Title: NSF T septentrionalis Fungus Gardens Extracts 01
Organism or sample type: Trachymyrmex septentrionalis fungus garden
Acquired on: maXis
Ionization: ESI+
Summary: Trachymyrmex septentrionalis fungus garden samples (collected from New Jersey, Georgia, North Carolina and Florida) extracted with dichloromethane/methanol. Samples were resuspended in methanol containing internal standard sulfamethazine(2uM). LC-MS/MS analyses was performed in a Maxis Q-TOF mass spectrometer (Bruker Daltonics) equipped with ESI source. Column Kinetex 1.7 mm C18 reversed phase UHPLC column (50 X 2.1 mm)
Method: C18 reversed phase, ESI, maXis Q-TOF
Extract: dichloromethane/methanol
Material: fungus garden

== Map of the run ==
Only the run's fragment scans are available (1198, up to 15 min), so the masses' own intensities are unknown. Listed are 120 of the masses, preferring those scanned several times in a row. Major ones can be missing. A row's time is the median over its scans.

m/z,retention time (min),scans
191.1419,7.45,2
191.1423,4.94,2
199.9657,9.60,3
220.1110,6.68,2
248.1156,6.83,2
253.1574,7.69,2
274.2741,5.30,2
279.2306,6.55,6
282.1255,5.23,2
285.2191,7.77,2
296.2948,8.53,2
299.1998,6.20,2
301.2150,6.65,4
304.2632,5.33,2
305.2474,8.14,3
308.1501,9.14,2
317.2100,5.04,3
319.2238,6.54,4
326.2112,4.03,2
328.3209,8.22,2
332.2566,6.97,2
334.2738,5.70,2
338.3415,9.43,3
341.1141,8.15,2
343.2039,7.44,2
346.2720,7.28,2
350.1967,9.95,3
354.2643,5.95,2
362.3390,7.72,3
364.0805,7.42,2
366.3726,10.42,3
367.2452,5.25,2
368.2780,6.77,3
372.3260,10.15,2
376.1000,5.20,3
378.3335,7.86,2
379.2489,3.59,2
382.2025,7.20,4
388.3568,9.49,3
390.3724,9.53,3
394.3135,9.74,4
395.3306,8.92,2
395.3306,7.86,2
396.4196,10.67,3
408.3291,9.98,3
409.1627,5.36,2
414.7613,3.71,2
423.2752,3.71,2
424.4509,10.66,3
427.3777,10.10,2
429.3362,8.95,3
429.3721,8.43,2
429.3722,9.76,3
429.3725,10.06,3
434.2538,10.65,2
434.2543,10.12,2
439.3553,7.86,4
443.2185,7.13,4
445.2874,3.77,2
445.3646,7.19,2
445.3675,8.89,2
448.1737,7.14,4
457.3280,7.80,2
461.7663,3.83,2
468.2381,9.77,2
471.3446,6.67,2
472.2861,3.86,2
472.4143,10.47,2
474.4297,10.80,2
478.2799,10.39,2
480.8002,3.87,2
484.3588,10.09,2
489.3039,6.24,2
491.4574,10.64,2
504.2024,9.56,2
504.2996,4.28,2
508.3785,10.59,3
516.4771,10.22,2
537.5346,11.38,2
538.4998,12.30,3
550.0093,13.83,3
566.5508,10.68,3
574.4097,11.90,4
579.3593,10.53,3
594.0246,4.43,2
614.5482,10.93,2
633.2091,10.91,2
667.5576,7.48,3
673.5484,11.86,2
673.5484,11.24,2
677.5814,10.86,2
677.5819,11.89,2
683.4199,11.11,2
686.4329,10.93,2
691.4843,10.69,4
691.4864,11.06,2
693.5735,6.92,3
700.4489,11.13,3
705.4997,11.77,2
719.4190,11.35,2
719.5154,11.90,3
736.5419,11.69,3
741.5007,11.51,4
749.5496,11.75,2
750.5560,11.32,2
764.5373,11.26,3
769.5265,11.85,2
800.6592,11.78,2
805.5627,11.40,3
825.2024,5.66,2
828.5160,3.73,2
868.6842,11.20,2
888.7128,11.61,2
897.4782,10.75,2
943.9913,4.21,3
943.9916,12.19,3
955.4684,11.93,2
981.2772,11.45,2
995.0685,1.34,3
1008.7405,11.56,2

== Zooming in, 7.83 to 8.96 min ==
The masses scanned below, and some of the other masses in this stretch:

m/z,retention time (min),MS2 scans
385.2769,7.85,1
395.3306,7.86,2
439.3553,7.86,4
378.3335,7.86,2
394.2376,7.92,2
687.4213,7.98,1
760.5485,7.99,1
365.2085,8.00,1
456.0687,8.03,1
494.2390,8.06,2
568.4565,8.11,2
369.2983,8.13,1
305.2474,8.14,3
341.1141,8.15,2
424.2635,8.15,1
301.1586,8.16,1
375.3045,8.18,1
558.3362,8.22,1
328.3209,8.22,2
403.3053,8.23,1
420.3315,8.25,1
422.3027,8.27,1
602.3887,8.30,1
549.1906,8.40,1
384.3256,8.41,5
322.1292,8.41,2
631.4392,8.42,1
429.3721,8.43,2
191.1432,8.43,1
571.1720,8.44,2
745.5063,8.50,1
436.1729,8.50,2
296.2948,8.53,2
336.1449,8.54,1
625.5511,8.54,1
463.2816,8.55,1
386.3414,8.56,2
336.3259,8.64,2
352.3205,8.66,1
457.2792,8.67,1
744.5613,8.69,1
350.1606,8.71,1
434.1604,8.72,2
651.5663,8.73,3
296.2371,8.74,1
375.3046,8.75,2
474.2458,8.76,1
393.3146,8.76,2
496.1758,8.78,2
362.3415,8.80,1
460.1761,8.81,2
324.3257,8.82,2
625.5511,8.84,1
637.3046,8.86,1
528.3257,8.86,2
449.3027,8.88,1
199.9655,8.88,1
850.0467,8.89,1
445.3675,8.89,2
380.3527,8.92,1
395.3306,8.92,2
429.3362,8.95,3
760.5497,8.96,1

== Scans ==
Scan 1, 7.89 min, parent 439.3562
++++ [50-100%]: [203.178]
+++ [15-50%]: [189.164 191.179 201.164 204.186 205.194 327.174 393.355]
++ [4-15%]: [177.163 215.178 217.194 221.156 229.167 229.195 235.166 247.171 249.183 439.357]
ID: The ion is C30H47O2+. (p = 1.00). Likely class: Prenol lipids.
Peaks: 177.163 = C13H21+; 189.164 = C14H21+; 191.179 = C14H23+; 201.164 = C15H21+; 203.178 = C15H23+; 205.194 = C15H25+; 217.194 = C16H25+; 229.195 = C17H25+; 439.357 = C30H47O2+ precursor

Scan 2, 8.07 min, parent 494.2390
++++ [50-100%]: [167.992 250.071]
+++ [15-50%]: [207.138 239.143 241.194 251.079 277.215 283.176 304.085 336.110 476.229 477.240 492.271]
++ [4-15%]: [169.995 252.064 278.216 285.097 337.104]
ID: Precursor loses H2O to 476.229.

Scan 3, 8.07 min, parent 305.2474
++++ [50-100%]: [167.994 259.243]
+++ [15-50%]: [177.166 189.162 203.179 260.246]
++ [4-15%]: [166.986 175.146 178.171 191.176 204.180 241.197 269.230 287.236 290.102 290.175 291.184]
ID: The ion is C20H33O2+. This scan alone may not settle the call.

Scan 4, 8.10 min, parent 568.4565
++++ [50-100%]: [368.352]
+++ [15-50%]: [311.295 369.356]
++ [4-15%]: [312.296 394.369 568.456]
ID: Ion C33H62NO6+, likely [M+H]+ of C33H61NO6; structure open. (p = 0.84).
Peaks: 311.295 = C20H39O2+; 368.352 = C23H46NO2+; 394.369 = C25H48NO2+; 568.456 = C33H62NO6+ precursor
Structure candidates for C33H61NO6 [M+H]+, most likely first: CCCCCCCCCCCCCCCCCC(=O)OCCN1C(C)(C)CC(OC(=O)CCC(=O)O)CC1(C)C (in silico): 0.21; not listed: 0.79

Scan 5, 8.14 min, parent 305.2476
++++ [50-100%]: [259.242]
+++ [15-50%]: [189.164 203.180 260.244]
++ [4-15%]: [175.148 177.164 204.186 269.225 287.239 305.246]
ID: Ion C20H33O2+, likely [M+H]+ of C20H32O2; structure open. (p = 0.97).
Peaks: 175.148 = C13H19+; 177.164 = C13H21+; 189.164 = C14H21+; 203.180 = C15H23+; 259.242 = C19H31+; 269.225 = C20H29+; 305.246 = C20H33O2+ precursor
Structure candidates for C20H32O2 [M+H]+, most likely first: 8(14)-Abietenic acid, CC(C)C1C=C2CCC3C(C)(C(=O)O)CCCC3(C)C2CC1: 0.31; Dihydroisopimaric acid, CCC1(C)CCC2C(=CCC3C(C)(C(=O)O)CCCC23C)C1: 0.09; C=CC(C)CCC1(C)C(C)CCC2C3(C)CCCC21OC3=O: 0.03; not listed: 0.57

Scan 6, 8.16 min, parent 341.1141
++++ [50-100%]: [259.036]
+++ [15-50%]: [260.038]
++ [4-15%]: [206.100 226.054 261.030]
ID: Ion C19H21N2S2+, likely [M+H]+ of C19H20N2S2; structure open. (p = 0.98). Likely class: Benzothiazoles.
Peaks: 206.100 = C12H16NS+; 259.036 = C13H11N2S2+

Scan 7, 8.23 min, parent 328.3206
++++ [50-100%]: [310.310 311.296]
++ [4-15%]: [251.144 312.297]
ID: The ion is C20H42NO2+. (p = 0.99).
Peaks: 310.310 = C20H40NO+

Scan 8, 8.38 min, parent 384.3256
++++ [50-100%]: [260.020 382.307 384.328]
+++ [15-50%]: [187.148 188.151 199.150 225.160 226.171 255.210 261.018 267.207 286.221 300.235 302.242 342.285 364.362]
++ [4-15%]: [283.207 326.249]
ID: Ion formula probably C26H42NO+. Some main peaks are unassigned, so the spectrum may be mixed.

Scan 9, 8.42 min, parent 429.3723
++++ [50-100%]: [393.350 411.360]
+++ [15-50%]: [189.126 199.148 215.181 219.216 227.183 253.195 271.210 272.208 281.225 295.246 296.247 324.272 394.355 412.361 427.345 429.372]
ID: The ion is C29H49O2+. Some main peaks are unassigned, so the spectrum may be mixed.

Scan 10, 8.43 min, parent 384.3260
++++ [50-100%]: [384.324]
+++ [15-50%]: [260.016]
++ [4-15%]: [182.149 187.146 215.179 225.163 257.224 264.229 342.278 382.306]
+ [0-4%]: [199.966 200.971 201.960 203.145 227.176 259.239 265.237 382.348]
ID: Ion formula probably C26H42NO+.

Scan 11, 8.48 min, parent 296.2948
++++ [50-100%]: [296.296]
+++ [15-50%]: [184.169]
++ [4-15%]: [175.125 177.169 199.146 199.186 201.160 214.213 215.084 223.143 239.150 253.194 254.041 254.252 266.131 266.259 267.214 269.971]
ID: Ion formula probably C19H38NO+.

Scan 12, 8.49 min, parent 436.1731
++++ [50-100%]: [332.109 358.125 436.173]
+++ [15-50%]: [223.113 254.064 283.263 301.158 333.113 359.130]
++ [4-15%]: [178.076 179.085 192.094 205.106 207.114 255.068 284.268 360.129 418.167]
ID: Ion formula probably C29H26NOS+. (p = 0.55).
Peaks: 179.085 = C14H11+; 254.064 = C15H12NOS+; 301.158 = C22H21O+; 332.109 = C21H18NOS+; 358.125 = C23H20NOS+; 436.173 = C29H26NOS+ precursor

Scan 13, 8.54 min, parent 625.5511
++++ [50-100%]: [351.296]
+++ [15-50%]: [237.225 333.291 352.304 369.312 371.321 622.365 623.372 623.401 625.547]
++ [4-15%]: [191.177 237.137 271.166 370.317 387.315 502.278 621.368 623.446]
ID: Ion C37H73N2O5+, likely [M+H]+ of C37H72N2O5; structure open.

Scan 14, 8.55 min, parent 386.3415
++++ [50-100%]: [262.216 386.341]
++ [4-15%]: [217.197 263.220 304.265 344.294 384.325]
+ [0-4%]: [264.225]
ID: Precursor loses C3H6 to 344.294. Tentative formulas, best first: C26H44NO+, score 0.79. The first would be C26H43NO as [M+H]+. Assuming C26H44NO+: assigned ions: 344.294 C23H38NO+, 262.216 C17H28NO+.

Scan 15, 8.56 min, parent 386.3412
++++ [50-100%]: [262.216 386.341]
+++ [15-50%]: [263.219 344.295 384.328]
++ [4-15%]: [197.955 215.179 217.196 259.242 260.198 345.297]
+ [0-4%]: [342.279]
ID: Precursor loses C3H6 to 344.295. Tentative formulas, best first: C26H44NO+, score 0.73. The first would be C26H43NO as [M+H]+. Assuming C26H44NO+: fragment formulas: 344.295 C23H38NO+, 342.279 C23H36NO+, 262.216 C17H28NO+, 259.242 C19H31+, 217.196 C16H25+, 215.179 C16H23+.

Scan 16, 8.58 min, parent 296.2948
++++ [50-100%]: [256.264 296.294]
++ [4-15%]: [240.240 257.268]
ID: Ion formula probably C19H38NO+. (p = 0.77).
Peaks: 256.264 = C16H34NO+; 296.294 = C19H38NO+ precursor
Structure candidates for C19H37NO [M+H]+, most likely first: N-cyclopropylhexadecanamide, CCCCCCCCCCCCCCCC(=O)NC1CC1: 0.12; not listed: 0.88

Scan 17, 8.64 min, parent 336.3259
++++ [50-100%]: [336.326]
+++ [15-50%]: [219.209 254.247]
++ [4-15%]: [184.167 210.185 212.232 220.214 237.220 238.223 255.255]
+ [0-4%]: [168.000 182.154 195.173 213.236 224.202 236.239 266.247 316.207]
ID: The ion is C22H42NO+. This scan alone may not settle the call. (p = 0.91).
Peaks: 182.154 = C11H20NO+; 210.185 = C13H24NO+; 237.220 = C16H29O+; 254.247 = C16H32NO+; 266.247 = C17H32NO+; 336.326 = C22H42NO+ precursor

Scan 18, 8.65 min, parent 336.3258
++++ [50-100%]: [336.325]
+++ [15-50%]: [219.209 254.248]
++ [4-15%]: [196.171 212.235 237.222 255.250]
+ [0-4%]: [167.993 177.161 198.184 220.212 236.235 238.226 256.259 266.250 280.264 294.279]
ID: The ion is C22H42NO+. This scan alone may not settle the call. (p = 0.91).
Peaks: 237.222 = C16H29O+; 254.248 = C16H32NO+; 280.264 = C18H34NO+; 294.279 = C19H36NO+; 336.325 = C22H42NO+ precursor

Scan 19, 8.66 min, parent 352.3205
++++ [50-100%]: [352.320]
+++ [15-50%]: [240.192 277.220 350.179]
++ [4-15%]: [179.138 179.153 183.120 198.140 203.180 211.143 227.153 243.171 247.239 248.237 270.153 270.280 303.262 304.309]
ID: Ion formula probably C22H42NO2+. This ion alone may not settle the call.

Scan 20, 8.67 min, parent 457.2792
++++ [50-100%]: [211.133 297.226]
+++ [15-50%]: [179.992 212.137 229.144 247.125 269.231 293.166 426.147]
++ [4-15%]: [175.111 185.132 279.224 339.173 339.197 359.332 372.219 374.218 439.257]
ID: Ion formula probably C24H41O8+. This scan alone may not settle the call.

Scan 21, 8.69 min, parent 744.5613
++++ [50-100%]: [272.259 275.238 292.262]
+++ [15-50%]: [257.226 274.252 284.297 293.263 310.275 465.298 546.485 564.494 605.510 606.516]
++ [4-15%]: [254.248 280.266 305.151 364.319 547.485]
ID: Probably HexCer 35:2;O4, C41H77NO10, as [M+H]+. (p = 0.85).
Peaks: 254.248 = C16H32NO+; 257.226 = C19H29+; 272.259 = C16H34NO2+; 274.252 = C19H32N+; 275.238 = C19H31O+; 292.262 = C19H34NO+; 310.275 = C19H36NO2+; 364.319 = C23H42NO2+; 547.485 = C39H63O+

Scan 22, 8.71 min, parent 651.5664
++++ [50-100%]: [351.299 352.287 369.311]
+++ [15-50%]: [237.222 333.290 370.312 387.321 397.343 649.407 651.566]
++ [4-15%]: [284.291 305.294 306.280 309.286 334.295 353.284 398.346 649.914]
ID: Ion C39H75N2O5+, likely [M+H]+ of C39H74N2O5; structure open. (p = 0.98). Likely class: Carboxylic acids and derivatives.
Peaks: 237.222 = C16H29O+; 305.294 = C20H37N2+; 306.280 = C20H36NO+; 333.290 = C21H37N2O+; 351.299 = C21H39N2O2+; 352.287 = C24H36N2+•; 353.284 = C25H37O+; 369.311 = C21H41N2O3+; 387.321 = C21H43N2O4+; 397.343 = C23H45N2O3+; 651.566 = C39H75N2O5+ precursor
Structure candidates for C39H74N2O5 [M+H]+, most likely first: CCCCCCCCC=CCCCCCCCC(=O)OC(CCCCCCCCCCCCC)CC(=O)NC(CCCN)C(=O)O (in silico): 0.08; CCCCCCCCC=CCCCCCCCC(=O)OC(CCCCCCCC)CCCCCCC(=O)NC(CCCN)C(=O)O: 0.07; not listed: 0.85

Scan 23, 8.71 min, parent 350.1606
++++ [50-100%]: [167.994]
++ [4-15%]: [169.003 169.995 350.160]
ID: Ion formula probably C19H28NOS2+. (p = 0.57).
Peaks: 167.994 = C7H6NS2+; 350.160 = C19H28NOS2+ precursor

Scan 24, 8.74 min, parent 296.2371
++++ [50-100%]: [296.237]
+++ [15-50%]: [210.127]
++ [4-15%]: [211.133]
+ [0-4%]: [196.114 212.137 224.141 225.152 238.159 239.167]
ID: Ion formula probably C21H30N+. This scan alone may not settle the call. (p = 0.80).
Peaks: 210.127 = C15H16N+; 238.159 = C17H20N+; 296.237 = C21H30N+ precursor

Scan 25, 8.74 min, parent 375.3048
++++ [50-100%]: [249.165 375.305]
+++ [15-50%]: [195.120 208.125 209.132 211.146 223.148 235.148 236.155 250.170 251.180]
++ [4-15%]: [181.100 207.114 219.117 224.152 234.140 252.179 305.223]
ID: Ion formula probably C28H39+. This scan alone may not settle the call. (p = 0.75).
Peaks: 181.100 = C14H13+; 208.125 = C16H16+•; 209.132 = C16H17+; 219.117 = C17H15+; 223.148 = C17H19+; 234.140 = C18H18+•; 235.148 = C18H19+; 249.165 = C19H21+; 251.180 = C19H23+; 375.305 = C28H39+ precursor

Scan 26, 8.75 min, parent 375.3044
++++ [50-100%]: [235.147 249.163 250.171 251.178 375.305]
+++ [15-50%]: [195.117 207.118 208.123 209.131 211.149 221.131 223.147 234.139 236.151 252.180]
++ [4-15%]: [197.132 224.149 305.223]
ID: Ion formula probably C28H39+. This ion alone may not settle the call. (p = 0.79).
Peaks: 195.117 = C15H15+; 197.132 = C15H17+; 208.123 = C16H16+•; 223.147 = C17H19+; 234.139 = C18H18+•; 235.147 = C18H19+; 249.163 = C19H21+; 250.171 = C19H22+•; 375.305 = C28H39+ precursor

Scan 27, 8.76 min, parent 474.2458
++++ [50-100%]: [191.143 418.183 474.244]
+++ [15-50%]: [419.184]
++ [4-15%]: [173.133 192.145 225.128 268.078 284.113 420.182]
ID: Precursor loses C4H8 to 418.183.

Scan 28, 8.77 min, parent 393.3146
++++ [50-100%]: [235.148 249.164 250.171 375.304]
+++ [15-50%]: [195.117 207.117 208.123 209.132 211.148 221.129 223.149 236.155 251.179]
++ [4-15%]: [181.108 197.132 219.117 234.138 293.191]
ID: Ion formula probably C28H41O+. (p = 0.86).
Peaks: 195.117 = C15H15+; 197.132 = C15H17+; 207.117 = C16H15+; 209.132 = C16H17+; 211.148 = C16H19+; 235.148 = C18H19+; 236.155 = C18H20+•; 249.164 = C19H21+; 250.171 = C19H22+•; 251.179 = C19H23+; 293.191 = C21H25O+; 375.304 = C28H39+

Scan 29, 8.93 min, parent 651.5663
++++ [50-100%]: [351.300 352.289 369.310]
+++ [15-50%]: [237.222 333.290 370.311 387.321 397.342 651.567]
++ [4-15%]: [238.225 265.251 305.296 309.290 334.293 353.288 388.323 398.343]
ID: Ion C39H75N2O5+, likely [M+H]+ of C39H74N2O5; structure open. (p = 0.99). Likely class: Carboxylic acids and derivatives.
Peaks: 237.222 = C16H29O+; 305.296 = C20H37N2+; 309.290 = C19H37N2O+; 333.290 = C21H37N2O+; 351.300 = C21H39N2O2+; 352.289 = C24H36N2+•; 369.310 = C21H41N2O3+; 387.321 = C21H43N2O4+; 397.342 = C23H45N2O3+; 651.567 = C39H75N2O5+ precursor
Structure candidates for C39H74N2O5 [M+H]+, most likely first: CCCCCCCCC=CCCCCCCCC(=O)OC(CCCCCCCCCCCCC)CC(=O)NC(CCCN)C(=O)O (in silico): 0.08; CCCCCCCCC=CCCCCCCCC(=O)OC(CCCCCCCC)CCCCCCC(=O)NC(CCCN)C(=O)O: 0.07; not listed: 0.85

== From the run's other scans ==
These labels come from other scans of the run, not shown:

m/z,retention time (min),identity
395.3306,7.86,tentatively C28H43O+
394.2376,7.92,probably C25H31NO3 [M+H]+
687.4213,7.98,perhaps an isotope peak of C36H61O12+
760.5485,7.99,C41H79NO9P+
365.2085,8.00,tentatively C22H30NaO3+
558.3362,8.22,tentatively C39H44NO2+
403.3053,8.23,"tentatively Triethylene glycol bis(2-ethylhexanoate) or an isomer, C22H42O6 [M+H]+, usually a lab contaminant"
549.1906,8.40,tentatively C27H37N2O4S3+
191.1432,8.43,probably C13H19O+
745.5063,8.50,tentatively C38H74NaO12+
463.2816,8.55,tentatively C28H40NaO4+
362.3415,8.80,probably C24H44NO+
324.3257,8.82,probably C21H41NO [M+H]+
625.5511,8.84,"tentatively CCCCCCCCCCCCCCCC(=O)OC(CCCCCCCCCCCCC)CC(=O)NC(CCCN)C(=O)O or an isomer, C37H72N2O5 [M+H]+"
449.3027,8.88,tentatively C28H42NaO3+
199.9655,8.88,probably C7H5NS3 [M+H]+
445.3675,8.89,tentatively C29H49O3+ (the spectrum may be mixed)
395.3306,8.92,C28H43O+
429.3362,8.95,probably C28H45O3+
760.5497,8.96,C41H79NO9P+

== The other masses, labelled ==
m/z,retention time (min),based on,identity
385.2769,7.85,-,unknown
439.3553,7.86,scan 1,C30H47O2+
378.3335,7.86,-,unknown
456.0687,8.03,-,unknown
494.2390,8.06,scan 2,unknown
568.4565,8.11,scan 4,probably C33H61NO6 [M+H]+
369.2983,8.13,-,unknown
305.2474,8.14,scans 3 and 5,probably C20H32O2 [M+H]+
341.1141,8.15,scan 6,probably C19H20N2S2 [M+H]+
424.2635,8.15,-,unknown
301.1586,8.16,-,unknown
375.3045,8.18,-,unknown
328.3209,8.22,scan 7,C20H42NO2+
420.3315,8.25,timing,"probably [M+NH4]+ of the molecule that gives 403.3053 (tentatively Triethylene glycol bis(2-ethylhexanoate) or an isomer), usually a lab contaminant"
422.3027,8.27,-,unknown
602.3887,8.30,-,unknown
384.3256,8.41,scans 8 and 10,tentatively C26H42NO+ (the spectrum may be mixed)
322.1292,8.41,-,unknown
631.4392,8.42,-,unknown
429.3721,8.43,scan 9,probably C29H49O2+ (the spectrum may be mixed)
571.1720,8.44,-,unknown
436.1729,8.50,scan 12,tentatively C29H26NOS+
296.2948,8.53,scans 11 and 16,tentatively C19H38NO+
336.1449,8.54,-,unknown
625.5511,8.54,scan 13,probably C37H72N2O5 [M+H]+
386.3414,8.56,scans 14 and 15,unknown
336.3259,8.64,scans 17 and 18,probably C22H42NO+
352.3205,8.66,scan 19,tentatively C22H42NO2+
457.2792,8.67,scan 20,tentatively C24H41O8+
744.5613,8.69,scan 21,"likely HexCer 35:2;O4, C41H77NO10 [M+H]+"
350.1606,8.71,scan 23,tentatively C19H28NOS2+
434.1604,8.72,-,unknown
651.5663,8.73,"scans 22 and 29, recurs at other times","probably C39H74N2O5 [M+H]+ (perhaps background, or a peak's tail)"
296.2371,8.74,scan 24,tentatively C21H30N+
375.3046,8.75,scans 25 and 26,tentatively C28H39+
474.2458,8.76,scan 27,unknown
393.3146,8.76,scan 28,tentatively C28H41O+
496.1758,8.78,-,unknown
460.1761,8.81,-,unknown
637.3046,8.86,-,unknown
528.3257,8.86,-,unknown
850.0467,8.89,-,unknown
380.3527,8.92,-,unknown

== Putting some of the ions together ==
- At 8.23 min, 2 masses probably come from one molecule, tentatively Triethylene glycol bis(2-ethylhexanoate) or an isomer (C22H42O6), usually a lab contaminant: 403.3053 [M+H]+ and 420.3315 [M+NH4]+.